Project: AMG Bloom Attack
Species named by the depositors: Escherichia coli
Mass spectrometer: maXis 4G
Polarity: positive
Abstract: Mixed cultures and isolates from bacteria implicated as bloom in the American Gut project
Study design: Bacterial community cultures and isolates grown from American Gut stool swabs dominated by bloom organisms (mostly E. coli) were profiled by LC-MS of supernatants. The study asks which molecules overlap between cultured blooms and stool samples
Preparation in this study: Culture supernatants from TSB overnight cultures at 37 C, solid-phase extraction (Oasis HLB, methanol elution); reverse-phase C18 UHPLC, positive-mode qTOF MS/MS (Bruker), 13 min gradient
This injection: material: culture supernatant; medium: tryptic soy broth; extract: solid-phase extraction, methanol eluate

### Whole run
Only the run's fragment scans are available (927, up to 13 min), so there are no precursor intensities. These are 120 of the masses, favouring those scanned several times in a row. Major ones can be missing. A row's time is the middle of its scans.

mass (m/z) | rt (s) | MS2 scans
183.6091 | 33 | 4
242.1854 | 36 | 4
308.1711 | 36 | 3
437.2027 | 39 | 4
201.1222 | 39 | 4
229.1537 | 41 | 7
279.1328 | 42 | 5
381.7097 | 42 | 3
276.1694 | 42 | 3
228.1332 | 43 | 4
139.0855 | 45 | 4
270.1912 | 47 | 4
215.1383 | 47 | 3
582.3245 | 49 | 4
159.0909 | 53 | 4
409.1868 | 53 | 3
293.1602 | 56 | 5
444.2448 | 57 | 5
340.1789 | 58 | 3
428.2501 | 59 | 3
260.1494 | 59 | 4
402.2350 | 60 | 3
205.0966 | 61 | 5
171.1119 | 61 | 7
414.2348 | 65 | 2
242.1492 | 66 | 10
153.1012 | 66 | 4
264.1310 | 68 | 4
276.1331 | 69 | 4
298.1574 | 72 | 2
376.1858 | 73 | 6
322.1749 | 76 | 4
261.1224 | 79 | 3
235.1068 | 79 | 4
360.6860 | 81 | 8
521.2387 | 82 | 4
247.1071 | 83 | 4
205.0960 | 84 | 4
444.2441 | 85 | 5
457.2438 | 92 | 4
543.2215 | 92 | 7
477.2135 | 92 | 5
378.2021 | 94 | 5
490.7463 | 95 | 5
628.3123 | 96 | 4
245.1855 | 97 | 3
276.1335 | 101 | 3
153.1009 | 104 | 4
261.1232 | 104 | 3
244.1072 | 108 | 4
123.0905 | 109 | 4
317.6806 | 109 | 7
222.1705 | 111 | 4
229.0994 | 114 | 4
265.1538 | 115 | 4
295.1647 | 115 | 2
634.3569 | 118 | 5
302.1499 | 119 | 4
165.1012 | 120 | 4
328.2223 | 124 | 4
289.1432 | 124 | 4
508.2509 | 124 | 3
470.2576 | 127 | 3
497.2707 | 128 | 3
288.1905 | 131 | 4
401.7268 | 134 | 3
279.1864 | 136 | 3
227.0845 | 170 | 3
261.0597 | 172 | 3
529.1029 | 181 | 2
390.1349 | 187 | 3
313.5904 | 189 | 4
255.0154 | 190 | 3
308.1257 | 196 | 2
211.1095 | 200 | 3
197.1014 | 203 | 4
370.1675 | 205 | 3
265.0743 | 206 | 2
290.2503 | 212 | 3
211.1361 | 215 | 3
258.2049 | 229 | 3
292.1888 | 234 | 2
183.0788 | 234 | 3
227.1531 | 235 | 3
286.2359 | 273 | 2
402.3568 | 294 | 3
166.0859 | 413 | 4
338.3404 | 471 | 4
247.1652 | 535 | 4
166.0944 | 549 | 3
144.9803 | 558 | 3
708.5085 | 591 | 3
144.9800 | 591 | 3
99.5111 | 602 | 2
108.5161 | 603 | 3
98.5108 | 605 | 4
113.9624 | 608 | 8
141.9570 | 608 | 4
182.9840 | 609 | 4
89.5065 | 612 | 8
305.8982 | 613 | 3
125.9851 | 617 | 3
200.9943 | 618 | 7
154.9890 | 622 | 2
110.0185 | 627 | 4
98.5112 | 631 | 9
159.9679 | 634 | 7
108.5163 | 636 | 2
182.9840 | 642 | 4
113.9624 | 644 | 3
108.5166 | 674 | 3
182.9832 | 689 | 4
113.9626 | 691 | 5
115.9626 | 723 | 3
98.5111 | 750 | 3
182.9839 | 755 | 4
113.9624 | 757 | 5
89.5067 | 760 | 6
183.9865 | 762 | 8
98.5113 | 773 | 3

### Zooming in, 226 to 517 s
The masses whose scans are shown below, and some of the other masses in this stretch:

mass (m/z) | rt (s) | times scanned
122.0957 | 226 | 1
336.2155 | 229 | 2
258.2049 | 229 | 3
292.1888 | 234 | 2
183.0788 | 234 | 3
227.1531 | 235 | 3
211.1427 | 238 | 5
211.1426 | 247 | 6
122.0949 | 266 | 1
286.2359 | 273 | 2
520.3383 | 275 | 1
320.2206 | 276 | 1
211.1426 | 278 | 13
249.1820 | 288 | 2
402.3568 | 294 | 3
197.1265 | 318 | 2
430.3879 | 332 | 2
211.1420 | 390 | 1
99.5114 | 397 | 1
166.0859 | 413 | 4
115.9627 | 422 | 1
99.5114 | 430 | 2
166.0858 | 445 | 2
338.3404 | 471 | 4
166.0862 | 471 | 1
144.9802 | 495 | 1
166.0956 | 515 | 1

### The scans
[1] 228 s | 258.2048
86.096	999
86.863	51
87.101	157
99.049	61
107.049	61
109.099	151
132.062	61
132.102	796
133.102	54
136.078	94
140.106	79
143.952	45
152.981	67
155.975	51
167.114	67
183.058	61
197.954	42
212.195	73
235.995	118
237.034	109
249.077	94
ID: Ion C14H28NO3+, likely [M+H]+ of C14H27NO3; structure open. Likely class: Carboxylic acids and derivatives. A better scan would help confirm this.
Peak assignments:
86.096: C5H12N+
107.049: C7H7O+
109.099: C8H13+
132.102: C6H14NO2+
140.106: C8H14NO+

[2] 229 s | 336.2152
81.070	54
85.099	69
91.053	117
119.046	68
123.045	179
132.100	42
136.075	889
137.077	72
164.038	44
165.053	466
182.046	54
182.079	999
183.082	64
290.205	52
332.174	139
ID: Level 3: C19H29NO4 | [M+H]+ | C10:0 N-Acyl Tyrosine or isomer | CCCCCCCCCC(=O)NC(Cc1ccc(O)cc1)C(=O)O. Belongs to Carboxylic acids and derivatives.
Peak assignments:
81.070: C6H9+
85.099: C6H13+
91.053: C7H7+
136.075: C8H10NO+
165.053: C9H9O3+
182.079: C9H12NO3+

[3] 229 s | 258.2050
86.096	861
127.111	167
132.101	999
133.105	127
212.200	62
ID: Ion C14H28NO3+, likely [M+H]+ of C14H27NO3; structure open. Likely class: Carboxylic acids and derivatives.
Ranked candidates for C14H27NO3 [M+H]+:
Leu-C8:0, CCCCCCCC(=O)NC(CC(C)C)C(=O)O (14%)
3-methyl-2-(octanoylamino)pentanoic acid, CCCCCCCC(=O)NC(C(=O)O)C(C)CC (in silico) (6%)
something else (80%)
Peak assignments:
86.096: C5H12N+
127.111: C8H15O+
132.101: C6H14NO2+
212.200: C13H26NO+ loss of CH2O2

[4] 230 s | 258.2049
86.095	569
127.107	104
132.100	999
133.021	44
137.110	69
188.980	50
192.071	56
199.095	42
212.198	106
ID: Ion C14H28NO3+, likely [M+H]+ of C14H27NO3; structure open. Likely class: Carboxylic acids and derivatives. A better scan would help confirm this.
Peak assignments:
86.095: C5H12N+
132.100: C6H14NO2+
212.198: C13H26NO+ loss of CH2O2

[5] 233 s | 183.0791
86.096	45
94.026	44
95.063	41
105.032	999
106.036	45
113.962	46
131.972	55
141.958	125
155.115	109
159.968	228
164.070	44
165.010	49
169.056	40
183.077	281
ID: [M+H]+ of C13H10O, probably Benzophenone, O=C(c1ccccc1)c1ccccc1. Likely class: Benzene and substituted derivatives.
Ranked candidates for C13H10O [M+H]+:
Benzophenone, O=C(c1ccccc1)c1ccccc1 (89%)
something else (11%)
Peak assignments:
105.032: C7H5O+ benzoyl
183.077: C13H11O+ (precursor)

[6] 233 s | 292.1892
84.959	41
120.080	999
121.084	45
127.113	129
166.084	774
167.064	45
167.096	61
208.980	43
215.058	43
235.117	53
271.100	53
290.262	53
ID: Tentative: Phe-C8:0 (C17H25NO3, [M+H]+), C(CC)CCCCC(=O)NC(Cc1ccccc1)C(=O)O, or a close isomer.
Peak assignments:
120.080: C8H10N+
166.084: C9H12NO2+

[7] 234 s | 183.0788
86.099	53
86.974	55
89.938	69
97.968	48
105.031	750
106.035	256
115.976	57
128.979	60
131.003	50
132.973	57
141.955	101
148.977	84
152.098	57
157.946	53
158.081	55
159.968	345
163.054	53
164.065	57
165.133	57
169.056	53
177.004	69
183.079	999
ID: Composition C13H11O+; not identified further. A better scan would help confirm this.

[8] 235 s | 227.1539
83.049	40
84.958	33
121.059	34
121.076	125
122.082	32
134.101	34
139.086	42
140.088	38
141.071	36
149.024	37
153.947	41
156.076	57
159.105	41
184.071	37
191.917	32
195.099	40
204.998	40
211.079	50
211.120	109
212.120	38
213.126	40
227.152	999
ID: Tentative composition C15H19N2+.

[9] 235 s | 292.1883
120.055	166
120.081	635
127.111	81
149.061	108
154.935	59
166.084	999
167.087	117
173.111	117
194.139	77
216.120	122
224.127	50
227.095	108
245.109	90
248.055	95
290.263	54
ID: Ion C17H26NO3+, likely [M+H]+ of C17H25NO3; structure open. A better scan would help confirm this.
Ranked candidates for C17H25NO3 [M+H]+:
Phe-C8:0, CCCCCCCC(=O)NC(Cc1ccccc1)C(=O)O (19%)
CC(C)CCCCC(=O)NC(Cc1ccccc1)C(=O)O (in silico) (3%)
something else (78%)
Peak assignments:
120.081: C8H10N+
127.111: C8H15O+
166.084: C9H12NO2+
224.127: C12H18NO3+ loss of C5H8

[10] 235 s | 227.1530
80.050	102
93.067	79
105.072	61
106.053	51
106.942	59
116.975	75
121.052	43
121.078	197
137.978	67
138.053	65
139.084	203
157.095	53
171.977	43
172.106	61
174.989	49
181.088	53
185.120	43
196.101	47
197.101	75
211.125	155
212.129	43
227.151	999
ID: Tentative composition C15H19N2+. A better scan would help confirm this.

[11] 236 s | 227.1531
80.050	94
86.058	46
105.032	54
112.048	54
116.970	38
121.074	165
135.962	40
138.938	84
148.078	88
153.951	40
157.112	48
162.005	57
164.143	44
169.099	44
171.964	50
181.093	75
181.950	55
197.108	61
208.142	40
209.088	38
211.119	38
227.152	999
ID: Tentative composition C15H19N2+. A better scan would help confirm this.

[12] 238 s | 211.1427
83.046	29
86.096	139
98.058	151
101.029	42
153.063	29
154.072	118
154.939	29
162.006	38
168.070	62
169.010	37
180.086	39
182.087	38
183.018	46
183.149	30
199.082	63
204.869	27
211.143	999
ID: Tentatively Cyclo(proline-leucine), CC(C)CC1NC(=O)C2CCCN2C1=O or a related isomer (C11H18N2O2, [M+H]+). A better scan would help confirm this.
Peak assignments:
86.096: C5H12N+
98.058: C5H8NO+
153.063: C7H9N2O2+ loss of C4H10
183.149: C10H19N2O+ loss of CO
211.143: C11H19N2O2+ (precursor)

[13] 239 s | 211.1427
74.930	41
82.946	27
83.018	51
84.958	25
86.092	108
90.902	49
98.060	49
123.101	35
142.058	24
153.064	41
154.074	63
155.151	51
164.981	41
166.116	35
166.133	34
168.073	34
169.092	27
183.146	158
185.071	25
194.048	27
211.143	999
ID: Composition C11H19N2O2+; not identified further. A better scan would help confirm this.

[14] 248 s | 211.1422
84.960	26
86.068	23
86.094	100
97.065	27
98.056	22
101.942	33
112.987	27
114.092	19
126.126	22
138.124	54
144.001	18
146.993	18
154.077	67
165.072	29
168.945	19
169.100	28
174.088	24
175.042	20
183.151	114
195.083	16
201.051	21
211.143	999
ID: Composition C11H19N2O2+; not identified further. A better scan would help confirm this.

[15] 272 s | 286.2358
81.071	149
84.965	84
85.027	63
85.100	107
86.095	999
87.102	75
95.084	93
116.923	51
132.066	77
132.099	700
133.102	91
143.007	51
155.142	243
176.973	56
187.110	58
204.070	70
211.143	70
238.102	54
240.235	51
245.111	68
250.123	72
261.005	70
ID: Ion C16H32NO3+, likely [M+H]+ of C16H31NO3; structure open. A better scan would help confirm this.
Ranked candidates for C16H31NO3 [M+H]+:
Leu-C10:0, CCCCCCCCCC(=O)NC(CC(C)C)C(=O)O (17%)
2-(decanoylamino)-3-methylpentanoic acid, CCCCCCCCCC(=O)NC(C(=O)O)C(C)CC (in silico) (3%)
something else (80%)
Peak assignments:
85.027: C4H5O2+
85.100: C6H13+
86.095: C5H12N+
95.084: C7H11+
132.066: C5H10NO3+
155.142: C10H19O+

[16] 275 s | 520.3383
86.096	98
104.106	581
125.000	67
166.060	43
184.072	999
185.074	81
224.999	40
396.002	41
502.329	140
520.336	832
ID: lysophosphatidylcholine; LPC 18:2; C26H50NO7P; [M+H]+.
Peak assignments:
86.096: C5H12N+
104.106: C5H14NO+
125.000: C2H6O4P+
166.060: C5H13NO3P+
184.072: C5H15NO4P+
502.329: C26H49NO6P+ loss of H2O
520.336: C26H51NO7P+ (precursor)

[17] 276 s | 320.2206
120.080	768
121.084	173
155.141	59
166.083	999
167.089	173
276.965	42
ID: [M+H]+ of C19H29NO3, probably Phe-C10:0, CCCCCCCCCC(=O)NC(Cc1ccccc1)C(=O)O. Likely class: Carboxylic acids and derivatives.
Ranked candidates for C19H29NO3 [M+H]+:
Phe-C10:0, CCCCCCCCCC(=O)NC(Cc1ccccc1)C(=O)O (76%)
something else (24%)
Peak assignments:
120.080: C8H10N+ phenylalanine immonium
155.141: C10H19O+
166.083: C9H12NO2+

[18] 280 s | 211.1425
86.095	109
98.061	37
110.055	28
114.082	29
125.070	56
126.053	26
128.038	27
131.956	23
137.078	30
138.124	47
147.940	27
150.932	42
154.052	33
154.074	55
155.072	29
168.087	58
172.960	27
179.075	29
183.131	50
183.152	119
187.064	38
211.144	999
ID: Composition C11H19N2O2+; not identified further. A better scan would help confirm this.

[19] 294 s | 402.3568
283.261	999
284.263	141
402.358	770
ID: Tentative composition C23H48NO4+. A better scan would help confirm this.
Peak assignments:
283.261: C18H35O2+
402.358: C23H48NO4+ (precursor)

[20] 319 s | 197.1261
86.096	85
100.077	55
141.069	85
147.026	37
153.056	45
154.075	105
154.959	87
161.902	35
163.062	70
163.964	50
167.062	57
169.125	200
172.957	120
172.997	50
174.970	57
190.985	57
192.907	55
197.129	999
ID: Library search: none. No formula scored well. Small ions: 86.096 C5H12N+. Often a marker: 86.096 (leucine or isoleucine immonium); isomers are possible.

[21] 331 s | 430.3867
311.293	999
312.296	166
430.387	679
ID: Tentatively bis(2-hydroxyethyl)-methyl-(2-octadecanoyloxyethyl)azanium, CCCCCCCCCCCCCCCCCC(=O)OCC[N+](C)(CCO)CCO or a related isomer (C25H52NO4, [M]+).
Peak assignments:
311.293: C20H39O2+
430.387: C25H52NO4+ (precursor)

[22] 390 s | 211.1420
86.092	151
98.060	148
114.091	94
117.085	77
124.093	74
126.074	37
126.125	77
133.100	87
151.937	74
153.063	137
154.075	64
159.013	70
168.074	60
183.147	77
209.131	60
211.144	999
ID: Composition C11H19N2O2+; not identified further. A better scan would help confirm this.

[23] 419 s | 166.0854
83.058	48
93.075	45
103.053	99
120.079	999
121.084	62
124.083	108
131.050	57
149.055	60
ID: [M+H]+ of C9H11NO2, probably Phenylalanine, NC(Cc1ccccc1)C(=O)O. A better scan would help confirm this.
Ranked candidates for C9H11NO2 [M+H]+:
Phenylalanine, NC(Cc1ccccc1)C(=O)O (74%)
something else (26%)
Peak assignments:
103.053: C8H7+ loss of CH5NO2
120.079: C8H10N+ phenylalanine immonium

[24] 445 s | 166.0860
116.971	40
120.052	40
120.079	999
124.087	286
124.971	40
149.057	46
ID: Composition C9H12NO2+; not identified further. Likely class: Carboxylic acids and derivatives.
Peak assignments:
120.079: C8H10N+ loss of CH2O2
149.057: C9H9O2+ loss of NH3

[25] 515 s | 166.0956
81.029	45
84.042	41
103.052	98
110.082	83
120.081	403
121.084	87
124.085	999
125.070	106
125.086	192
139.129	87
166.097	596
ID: Ion C8H12N3O+, likely [M+H]+ of C8H11N3O; structure open. Likely class: Organonitrogen compounds.
Ranked candidates for C8H11N3O [M+H]+:
N-(4,6-dimethylpyrimidin-2-yl)acetamide, CC(=O)Nc1nc(C)cc(C)n1 (5%)
N-(2,5-dimethylpyrimidin-4-yl)acetamide, CC(=O)Nc1nc(C)ncc1C (in silico) (5%)
something else (90%)
Peak assignments:
124.085: C6H10N3+ loss of C2H2O
125.070: C6H9N2O+ loss of C2H3N
166.097: C8H12N3O+ (precursor)

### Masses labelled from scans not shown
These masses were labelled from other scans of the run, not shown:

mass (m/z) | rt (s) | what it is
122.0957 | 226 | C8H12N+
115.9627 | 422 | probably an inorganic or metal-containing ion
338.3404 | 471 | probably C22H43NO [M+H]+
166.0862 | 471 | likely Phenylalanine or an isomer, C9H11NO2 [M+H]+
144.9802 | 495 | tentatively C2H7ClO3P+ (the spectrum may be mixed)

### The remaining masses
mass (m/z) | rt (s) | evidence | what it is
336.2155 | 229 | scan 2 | tentatively C10:0 N-Acyl Tyrosine or an isomer, C19H29NO4 [M+H]+
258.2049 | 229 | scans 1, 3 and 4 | probably C14H27NO3 [M+H]+
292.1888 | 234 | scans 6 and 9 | tentatively Phe-C8:0 or an isomer, C17H25NO3 [M+H]+
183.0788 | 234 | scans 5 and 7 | likely Benzophenone, C13H10O [M+H]+, usually a lab contaminant
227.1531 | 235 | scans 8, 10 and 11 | tentatively C15H19N2+
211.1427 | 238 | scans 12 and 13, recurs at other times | tentatively Cyclo(proline-leucine) or an isomer, C11H18N2O2 [M+H]+ (perhaps background, or a peak's tail)
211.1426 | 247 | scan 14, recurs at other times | probably C11H19N2O2+ (perhaps background, or a peak's tail)
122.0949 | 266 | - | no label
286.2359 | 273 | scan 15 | probably C16H31NO3 [M+H]+
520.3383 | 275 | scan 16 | LPC 18:2, C26H50NO7P [M+H]+
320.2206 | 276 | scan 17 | likely Phe-C10:0, C19H29NO3 [M+H]+
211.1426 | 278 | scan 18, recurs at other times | probably C11H19N2O2+ (perhaps background, or a peak's tail)
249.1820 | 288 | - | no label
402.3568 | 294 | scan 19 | tentatively C23H48NO4+
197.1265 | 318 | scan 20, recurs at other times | no label (perhaps background, or a peak's tail)
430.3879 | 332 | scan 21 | tentatively bis(2-hydroxyethyl)-methyl-(2-octadecanoyloxyethyl)azanium or an isomer, C25H52NO4 [M]+, usually a lab contaminant
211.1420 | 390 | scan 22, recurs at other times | probably C11H19N2O2+ (perhaps background, or a peak's tail)
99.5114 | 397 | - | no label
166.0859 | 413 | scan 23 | likely Phenylalanine, C9H11NO2 [M+H]+
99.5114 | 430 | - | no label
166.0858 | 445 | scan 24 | C9H12NO2+
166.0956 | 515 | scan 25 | probably C8H11N3O [M+H]+